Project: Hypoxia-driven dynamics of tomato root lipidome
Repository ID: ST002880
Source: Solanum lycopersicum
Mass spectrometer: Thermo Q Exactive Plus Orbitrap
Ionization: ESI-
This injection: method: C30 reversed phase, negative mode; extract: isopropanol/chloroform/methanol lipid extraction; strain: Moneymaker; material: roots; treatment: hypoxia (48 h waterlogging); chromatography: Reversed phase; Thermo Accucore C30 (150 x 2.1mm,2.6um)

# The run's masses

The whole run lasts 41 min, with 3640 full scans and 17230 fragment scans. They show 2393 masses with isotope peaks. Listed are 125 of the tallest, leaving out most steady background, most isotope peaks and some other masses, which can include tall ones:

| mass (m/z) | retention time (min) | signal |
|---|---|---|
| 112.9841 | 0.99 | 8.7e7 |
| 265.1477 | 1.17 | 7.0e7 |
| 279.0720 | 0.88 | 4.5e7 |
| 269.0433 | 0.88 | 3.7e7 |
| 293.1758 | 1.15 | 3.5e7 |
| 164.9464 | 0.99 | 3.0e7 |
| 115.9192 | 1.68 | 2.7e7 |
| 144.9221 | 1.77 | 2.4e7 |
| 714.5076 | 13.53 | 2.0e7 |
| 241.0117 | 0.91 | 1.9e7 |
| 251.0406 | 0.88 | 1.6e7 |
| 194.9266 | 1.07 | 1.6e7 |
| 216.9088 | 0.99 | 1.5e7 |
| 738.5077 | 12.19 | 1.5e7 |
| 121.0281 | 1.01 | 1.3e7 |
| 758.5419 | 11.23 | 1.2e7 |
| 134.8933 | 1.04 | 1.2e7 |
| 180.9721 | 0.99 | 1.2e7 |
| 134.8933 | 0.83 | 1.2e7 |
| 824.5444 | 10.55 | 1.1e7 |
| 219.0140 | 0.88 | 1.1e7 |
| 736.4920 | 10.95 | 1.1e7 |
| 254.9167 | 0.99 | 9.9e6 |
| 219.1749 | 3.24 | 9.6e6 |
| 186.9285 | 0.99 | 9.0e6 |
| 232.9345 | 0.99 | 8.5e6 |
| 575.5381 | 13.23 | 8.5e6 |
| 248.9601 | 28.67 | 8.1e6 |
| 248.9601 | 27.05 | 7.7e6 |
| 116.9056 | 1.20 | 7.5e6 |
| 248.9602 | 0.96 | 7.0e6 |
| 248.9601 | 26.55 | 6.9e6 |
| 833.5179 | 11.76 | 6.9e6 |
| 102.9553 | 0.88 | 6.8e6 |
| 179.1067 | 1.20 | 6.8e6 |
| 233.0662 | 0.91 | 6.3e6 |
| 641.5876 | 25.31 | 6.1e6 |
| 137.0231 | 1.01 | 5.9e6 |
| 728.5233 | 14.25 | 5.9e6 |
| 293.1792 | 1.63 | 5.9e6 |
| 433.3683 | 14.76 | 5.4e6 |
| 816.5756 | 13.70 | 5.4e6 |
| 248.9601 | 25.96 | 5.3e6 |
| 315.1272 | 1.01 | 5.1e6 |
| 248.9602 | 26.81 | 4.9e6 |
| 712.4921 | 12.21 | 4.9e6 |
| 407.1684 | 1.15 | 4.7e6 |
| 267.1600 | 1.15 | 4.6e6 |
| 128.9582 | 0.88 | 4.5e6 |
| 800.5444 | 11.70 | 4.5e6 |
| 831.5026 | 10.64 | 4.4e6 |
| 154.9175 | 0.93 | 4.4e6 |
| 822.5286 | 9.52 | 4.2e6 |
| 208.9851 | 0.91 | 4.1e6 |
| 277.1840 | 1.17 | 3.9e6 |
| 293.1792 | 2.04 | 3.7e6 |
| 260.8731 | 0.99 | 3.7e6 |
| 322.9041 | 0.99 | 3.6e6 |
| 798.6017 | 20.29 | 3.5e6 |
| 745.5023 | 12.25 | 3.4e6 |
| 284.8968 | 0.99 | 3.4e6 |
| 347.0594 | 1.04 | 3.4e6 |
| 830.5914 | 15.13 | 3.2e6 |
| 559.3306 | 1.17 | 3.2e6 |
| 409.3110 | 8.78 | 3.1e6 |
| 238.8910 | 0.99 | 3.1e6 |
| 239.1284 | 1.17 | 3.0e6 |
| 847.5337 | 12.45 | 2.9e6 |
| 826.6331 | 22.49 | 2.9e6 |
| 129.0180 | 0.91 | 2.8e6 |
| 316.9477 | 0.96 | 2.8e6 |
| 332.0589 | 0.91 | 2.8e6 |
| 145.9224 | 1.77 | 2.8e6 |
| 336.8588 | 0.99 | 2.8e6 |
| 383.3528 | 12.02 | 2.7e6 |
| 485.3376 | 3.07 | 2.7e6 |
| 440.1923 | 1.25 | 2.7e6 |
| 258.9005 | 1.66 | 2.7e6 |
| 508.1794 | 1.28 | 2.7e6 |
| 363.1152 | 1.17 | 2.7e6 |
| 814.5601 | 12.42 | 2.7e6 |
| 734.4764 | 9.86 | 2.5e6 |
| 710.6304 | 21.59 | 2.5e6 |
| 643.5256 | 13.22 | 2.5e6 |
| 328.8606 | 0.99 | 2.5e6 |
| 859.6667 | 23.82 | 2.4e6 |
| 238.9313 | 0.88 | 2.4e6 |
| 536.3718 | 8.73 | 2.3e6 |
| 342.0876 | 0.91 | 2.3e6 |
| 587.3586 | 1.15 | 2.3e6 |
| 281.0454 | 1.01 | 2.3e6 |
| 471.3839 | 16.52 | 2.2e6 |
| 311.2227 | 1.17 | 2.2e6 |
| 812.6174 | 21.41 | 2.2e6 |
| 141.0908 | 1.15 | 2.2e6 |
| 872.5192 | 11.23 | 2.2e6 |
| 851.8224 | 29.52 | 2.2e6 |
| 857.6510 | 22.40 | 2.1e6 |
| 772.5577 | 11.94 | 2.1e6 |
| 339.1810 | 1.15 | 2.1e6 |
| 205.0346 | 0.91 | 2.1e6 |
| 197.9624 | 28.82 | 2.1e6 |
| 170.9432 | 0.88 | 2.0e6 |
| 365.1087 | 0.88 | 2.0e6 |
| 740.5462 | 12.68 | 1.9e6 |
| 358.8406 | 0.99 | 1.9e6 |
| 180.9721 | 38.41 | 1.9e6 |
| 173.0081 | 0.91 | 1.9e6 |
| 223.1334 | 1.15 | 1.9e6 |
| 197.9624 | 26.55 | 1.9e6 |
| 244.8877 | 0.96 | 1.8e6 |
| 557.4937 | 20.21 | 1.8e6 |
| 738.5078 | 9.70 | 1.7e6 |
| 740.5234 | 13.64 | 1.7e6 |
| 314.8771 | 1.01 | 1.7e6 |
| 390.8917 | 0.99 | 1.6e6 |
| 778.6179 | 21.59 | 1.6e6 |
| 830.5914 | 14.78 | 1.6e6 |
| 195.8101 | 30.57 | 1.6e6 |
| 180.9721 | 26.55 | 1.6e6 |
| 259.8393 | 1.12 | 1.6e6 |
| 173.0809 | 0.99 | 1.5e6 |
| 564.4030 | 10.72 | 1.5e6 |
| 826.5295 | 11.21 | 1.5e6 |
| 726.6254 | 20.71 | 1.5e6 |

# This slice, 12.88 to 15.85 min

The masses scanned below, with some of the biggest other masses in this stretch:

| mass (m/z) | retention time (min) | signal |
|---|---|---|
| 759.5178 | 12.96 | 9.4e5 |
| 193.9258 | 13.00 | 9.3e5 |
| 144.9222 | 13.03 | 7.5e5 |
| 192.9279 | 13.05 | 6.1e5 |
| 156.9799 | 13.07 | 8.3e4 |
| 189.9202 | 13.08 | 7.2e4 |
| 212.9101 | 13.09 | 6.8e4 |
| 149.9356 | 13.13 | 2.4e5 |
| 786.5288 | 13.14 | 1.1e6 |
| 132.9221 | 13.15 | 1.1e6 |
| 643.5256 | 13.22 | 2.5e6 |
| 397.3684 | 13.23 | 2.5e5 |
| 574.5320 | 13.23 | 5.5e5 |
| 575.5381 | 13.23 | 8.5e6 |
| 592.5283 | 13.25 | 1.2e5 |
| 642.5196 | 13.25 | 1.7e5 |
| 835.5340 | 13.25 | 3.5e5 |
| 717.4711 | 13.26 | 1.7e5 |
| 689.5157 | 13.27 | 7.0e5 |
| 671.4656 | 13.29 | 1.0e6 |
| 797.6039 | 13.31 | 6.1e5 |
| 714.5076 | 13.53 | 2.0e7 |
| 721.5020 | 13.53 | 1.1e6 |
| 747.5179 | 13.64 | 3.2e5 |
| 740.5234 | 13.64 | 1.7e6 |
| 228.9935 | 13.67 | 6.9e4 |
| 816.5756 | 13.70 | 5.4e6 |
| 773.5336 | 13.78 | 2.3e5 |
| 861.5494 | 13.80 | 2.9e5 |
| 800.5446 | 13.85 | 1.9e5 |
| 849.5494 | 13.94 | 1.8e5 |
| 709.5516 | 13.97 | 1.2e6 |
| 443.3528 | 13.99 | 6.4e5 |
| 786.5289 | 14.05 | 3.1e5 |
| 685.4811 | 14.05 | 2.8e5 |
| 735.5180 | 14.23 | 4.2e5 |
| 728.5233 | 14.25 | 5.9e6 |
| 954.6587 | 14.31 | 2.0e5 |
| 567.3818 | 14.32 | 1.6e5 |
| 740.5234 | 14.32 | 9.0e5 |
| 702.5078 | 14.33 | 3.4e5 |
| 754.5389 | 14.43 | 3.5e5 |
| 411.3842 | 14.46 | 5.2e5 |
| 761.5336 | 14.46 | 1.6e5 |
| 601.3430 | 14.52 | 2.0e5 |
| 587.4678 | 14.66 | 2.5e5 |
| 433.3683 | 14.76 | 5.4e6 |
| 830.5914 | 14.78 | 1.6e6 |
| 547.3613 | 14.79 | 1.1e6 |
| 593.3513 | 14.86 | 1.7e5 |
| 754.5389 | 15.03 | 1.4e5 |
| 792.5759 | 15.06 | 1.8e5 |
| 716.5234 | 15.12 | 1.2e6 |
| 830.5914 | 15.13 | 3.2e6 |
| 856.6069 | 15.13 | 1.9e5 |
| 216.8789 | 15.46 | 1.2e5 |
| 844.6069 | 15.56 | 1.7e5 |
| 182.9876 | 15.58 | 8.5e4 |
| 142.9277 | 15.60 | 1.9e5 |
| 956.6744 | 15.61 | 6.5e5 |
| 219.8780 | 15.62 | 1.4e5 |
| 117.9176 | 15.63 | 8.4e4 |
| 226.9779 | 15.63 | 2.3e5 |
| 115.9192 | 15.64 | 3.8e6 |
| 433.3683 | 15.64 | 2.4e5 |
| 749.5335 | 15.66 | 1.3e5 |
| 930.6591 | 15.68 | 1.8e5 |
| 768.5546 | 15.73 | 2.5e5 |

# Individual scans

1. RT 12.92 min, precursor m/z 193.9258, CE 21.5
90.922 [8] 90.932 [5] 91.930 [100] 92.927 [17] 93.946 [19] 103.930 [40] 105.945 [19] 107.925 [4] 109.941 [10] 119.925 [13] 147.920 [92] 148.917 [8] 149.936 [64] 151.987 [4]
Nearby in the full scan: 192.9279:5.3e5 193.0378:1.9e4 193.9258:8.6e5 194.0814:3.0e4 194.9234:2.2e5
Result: Likely inorganic or metal-containing ion. (p = 0.80)

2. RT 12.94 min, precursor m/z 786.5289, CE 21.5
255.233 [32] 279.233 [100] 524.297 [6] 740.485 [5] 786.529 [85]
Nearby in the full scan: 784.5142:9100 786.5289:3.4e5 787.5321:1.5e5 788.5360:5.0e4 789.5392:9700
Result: Ion C42H77NO10P-, likely [M-H]- of C42H78NO10P; structure open. (p = 0.98). Likely class: Glycerophospholipids.
Chance of each structure for C42H78NO10P [M-H]-: CCCCCC=CCC=CCCCCCCCC(=O)OC(COC(=O)CCCCCCCCCCCCCCC)COP(=O)(O)OCCNC(C)C(=O)O: 0.07; CCCCCC=CCC=CCCCCCCCC(=O)OC(COC(=O)CCCCCCCCCCCCCCC)COP(=O)(O)OCCNC(=O)OCC (in silico): 0.04; not listed: 0.89

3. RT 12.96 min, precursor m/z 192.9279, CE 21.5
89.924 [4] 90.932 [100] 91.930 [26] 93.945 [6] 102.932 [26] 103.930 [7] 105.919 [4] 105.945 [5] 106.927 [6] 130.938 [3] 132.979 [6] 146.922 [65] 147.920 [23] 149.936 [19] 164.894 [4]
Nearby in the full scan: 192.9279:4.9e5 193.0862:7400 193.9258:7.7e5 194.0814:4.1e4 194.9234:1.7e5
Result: Likely inorganic or metal-containing ion. (p = 0.80)

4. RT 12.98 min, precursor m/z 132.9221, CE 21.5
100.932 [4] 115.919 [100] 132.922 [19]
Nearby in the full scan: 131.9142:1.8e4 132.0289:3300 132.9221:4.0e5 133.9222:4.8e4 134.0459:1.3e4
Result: Likely inorganic or metal-containing ion. This scan alone may not settle the call. (p = 0.78)

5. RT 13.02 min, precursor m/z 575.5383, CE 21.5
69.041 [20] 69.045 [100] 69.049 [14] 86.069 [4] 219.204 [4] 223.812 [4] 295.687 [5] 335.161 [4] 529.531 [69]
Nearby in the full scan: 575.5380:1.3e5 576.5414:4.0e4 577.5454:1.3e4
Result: Likely inorganic or metal-containing ion. This scan alone may not settle the call. (p = 0.78)

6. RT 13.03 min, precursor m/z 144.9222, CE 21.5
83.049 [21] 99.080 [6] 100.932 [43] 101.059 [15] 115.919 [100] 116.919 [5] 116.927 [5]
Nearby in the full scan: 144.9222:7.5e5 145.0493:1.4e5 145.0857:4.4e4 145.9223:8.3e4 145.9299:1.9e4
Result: Likely inorganic or metal-containing ion. (p = 0.80)

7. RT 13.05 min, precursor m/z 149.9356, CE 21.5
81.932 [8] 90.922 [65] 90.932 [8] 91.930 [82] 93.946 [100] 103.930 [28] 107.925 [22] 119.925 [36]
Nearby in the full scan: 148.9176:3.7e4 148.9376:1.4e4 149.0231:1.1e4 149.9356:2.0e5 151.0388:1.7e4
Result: Likely inorganic or metal-containing ion. (p = 0.80)

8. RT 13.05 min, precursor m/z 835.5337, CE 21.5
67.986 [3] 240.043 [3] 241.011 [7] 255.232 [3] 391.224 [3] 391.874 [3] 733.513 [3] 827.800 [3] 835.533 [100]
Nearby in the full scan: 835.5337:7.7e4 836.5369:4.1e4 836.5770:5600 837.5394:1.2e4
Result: Ion C43H80O13P-, likely [M-H]- of C43H81O13P; structure open.

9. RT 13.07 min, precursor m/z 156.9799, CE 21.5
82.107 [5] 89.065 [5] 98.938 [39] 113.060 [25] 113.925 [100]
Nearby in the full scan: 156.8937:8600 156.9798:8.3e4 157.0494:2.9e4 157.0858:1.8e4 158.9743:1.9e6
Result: Likely inorganic or metal-containing ion. (p = 0.80)

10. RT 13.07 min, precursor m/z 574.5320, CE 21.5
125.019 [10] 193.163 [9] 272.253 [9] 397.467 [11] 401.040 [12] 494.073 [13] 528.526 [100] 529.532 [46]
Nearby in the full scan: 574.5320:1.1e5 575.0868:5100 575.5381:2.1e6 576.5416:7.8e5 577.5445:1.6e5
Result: Likely inorganic or metal-containing ion. This scan alone may not settle the call. (p = 0.78)

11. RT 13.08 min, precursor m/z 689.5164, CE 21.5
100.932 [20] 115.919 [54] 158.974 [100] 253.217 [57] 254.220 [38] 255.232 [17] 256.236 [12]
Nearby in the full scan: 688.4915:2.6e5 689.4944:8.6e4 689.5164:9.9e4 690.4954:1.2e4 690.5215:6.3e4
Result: Likely inorganic or metal-containing ion. This scan alone may not settle the call. (p = 0.78)

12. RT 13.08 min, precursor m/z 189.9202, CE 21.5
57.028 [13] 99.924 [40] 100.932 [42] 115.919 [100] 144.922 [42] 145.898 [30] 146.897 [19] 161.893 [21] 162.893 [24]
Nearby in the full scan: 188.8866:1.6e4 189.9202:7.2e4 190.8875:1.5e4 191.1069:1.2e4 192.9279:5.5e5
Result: Likely inorganic or metal-containing ion. (p = 0.80)

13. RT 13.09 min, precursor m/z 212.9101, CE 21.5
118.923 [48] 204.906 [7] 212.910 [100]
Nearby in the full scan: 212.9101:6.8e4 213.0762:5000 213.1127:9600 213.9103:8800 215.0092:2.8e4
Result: Likely inorganic or metal-containing ion. This scan alone may not settle the call. (p = 0.78)

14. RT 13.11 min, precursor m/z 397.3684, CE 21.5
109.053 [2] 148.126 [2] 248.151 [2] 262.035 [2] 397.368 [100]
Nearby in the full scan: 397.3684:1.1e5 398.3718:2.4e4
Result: Ion formula probably C25H49O3-. This scan alone may not settle the call.

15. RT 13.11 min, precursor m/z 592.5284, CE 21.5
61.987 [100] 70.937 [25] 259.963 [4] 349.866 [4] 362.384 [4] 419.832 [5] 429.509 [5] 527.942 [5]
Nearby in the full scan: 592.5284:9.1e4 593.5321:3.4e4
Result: Likely inorganic or metal-containing ion. (p = 0.65)

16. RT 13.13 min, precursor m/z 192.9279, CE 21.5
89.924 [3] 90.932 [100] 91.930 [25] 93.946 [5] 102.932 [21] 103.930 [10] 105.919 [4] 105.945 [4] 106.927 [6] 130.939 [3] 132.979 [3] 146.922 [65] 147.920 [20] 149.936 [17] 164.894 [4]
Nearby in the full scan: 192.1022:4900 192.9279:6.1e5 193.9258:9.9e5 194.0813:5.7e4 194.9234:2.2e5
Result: Likely inorganic or metal-containing ion. (p = 0.80)

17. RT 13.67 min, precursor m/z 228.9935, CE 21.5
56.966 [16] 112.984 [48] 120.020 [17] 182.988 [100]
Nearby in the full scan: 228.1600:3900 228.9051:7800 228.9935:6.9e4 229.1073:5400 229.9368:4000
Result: Ion formula probably C4H3F6O4-. (p = 0.52)

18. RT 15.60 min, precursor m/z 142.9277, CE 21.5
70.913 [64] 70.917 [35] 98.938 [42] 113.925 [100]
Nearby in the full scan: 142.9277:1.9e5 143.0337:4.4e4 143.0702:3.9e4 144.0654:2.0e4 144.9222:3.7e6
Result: Likely inorganic or metal-containing ion. (p = 0.80)

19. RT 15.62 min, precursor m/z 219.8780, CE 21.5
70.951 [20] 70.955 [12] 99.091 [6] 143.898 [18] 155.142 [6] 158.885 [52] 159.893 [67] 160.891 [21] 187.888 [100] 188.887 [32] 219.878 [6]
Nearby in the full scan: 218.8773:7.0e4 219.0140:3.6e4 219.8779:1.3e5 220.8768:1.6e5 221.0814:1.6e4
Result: Likely inorganic or metal-containing ion. (p = 0.80)

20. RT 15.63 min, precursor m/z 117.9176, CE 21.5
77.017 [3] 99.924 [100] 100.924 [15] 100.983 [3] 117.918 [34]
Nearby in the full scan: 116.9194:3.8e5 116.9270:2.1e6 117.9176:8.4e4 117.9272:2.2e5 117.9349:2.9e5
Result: Likely inorganic or metal-containing ion. This scan alone may not settle the call. (p = 0.78) The spectrum may be mixed.

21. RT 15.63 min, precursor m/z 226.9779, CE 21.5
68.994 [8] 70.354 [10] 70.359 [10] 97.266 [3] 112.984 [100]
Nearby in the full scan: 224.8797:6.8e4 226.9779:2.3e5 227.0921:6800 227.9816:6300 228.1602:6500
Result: Likely inorganic or metal-containing ion. This scan alone may not settle the call. (p = 0.78)

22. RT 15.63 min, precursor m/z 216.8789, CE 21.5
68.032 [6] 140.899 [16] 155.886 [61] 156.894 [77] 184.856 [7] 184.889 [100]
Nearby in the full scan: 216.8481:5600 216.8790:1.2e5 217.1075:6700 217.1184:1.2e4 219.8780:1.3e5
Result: Likely inorganic or metal-containing ion. (p = 0.80)

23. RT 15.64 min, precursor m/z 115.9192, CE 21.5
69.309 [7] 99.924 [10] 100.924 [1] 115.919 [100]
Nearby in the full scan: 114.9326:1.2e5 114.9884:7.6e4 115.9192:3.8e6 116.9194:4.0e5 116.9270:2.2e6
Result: Likely inorganic or metal-containing ion. This scan alone may not settle the call. (p = 0.78)

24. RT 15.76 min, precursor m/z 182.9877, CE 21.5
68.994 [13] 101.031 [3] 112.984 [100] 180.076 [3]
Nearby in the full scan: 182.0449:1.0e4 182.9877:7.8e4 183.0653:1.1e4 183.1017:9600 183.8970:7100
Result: Likely inorganic or metal-containing ion. This scan alone may not settle the call. (p = 0.78)

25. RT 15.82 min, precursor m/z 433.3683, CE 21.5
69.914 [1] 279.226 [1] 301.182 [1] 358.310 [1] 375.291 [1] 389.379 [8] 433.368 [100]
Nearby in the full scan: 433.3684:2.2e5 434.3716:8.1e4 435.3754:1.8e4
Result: Ion formula probably C28H49O3-. (p = 0.85)

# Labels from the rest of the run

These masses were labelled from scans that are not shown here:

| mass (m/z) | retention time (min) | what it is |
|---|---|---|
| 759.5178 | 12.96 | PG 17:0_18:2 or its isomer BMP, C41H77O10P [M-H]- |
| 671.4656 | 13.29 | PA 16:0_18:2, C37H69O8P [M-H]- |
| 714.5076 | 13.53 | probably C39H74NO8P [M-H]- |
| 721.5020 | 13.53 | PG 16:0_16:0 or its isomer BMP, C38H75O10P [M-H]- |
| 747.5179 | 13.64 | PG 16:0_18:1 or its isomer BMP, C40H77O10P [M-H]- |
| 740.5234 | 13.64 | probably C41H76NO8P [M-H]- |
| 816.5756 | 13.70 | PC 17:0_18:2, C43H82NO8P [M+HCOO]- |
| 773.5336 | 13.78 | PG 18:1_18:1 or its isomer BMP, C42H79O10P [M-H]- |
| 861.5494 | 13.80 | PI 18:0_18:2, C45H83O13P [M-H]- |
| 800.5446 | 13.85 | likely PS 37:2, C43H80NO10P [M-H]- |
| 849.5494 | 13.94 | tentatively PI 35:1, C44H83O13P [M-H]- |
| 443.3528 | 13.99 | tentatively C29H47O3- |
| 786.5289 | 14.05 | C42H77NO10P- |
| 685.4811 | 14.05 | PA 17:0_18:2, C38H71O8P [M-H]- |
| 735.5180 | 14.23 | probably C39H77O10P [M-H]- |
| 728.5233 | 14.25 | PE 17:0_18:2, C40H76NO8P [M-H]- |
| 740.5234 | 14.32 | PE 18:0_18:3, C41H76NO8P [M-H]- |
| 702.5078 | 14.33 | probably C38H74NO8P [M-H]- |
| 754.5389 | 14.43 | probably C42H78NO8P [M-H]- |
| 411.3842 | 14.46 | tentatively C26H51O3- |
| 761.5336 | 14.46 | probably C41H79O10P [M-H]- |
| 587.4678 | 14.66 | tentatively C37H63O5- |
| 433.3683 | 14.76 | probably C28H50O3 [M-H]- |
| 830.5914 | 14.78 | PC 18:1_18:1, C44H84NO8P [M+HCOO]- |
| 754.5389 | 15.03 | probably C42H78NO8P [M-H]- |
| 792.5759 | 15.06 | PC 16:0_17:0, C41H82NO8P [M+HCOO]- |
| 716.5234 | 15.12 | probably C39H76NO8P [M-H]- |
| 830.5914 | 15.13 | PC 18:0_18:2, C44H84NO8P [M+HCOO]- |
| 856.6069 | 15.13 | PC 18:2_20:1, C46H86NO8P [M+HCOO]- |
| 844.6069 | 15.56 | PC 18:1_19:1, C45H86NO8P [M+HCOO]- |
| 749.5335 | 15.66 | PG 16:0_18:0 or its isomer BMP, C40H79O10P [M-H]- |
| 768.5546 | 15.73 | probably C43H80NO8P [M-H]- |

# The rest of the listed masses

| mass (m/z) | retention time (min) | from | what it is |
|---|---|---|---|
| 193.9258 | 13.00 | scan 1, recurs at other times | probably an inorganic or metal-containing ion (perhaps background, or a peak's tail) |
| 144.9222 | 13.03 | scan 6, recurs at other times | probably an inorganic or metal-containing ion (perhaps background, or a peak's tail) |
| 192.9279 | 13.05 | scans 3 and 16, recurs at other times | probably an inorganic or metal-containing ion (perhaps background, or a peak's tail) |
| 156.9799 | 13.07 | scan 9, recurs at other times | probably an inorganic or metal-containing ion (perhaps background, or a peak's tail) |
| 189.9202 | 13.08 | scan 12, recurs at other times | probably an inorganic or metal-containing ion (perhaps background, or a peak's tail) |
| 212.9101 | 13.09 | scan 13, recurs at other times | probably an inorganic or metal-containing ion (perhaps background, or a peak's tail) |
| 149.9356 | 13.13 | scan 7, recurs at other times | probably an inorganic or metal-containing ion (perhaps background, or a peak's tail) |
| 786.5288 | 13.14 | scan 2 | probably C42H78NO10P [M-H]- |
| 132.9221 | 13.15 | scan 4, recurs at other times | probably an inorganic or metal-containing ion (perhaps background, or a peak's tail) |
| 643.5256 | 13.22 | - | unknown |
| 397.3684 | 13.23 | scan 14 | tentatively C25H49O3- |
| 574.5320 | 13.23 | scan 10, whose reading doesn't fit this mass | unknown |
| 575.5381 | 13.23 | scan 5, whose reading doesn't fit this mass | unknown |
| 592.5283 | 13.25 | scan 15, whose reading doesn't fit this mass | unknown |
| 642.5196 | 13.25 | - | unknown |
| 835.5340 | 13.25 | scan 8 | probably C43H81O13P [M-H]- |
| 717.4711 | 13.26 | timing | probably [M+HCOO]- of the molecule that gives 671.4656 (PA 16:0_18:2) |
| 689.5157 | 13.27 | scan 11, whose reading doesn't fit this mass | unknown |
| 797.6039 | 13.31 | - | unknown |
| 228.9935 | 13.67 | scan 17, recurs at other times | tentatively C4H3F6O4- (perhaps background, or a peak's tail) |
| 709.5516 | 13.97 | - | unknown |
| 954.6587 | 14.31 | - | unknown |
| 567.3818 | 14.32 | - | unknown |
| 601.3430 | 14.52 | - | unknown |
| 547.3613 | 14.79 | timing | probably [M+CF3COO]- of the molecule that gives 433.3683 (C28H50O3) |
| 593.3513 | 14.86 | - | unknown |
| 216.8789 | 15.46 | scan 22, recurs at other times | probably an inorganic or metal-containing ion (perhaps background, or a peak's tail) |
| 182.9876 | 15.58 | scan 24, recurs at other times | probably an inorganic or metal-containing ion (perhaps background, or a peak's tail) |
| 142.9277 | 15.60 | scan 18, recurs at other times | probably an inorganic or metal-containing ion (perhaps background, or a peak's tail) |
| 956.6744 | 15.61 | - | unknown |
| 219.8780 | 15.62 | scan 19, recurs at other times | probably an inorganic or metal-containing ion (perhaps background, or a peak's tail) |
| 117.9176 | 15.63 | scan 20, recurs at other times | probably an inorganic or metal-containing ion (perhaps background, or a peak's tail) |
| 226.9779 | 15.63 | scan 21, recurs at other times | probably an inorganic or metal-containing ion (perhaps background, or a peak's tail) |
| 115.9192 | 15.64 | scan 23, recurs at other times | probably an inorganic or metal-containing ion (perhaps background, or a peak's tail) |
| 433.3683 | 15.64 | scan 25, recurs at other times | tentatively C28H49O3- (perhaps background, or a peak's tail) |
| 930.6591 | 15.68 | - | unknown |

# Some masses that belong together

- At 13.29 min, 2 masses probably come from one molecule, PA 16:0_18:2 (C37H69O8P): 671.4656 [M-H]- and 717.4711 [M+HCOO]-.
- At 14.76 min, 2 masses probably come from one molecule, C28H50O3: 433.3683 [M-H]- and 547.3613 [M+CF3COO]-.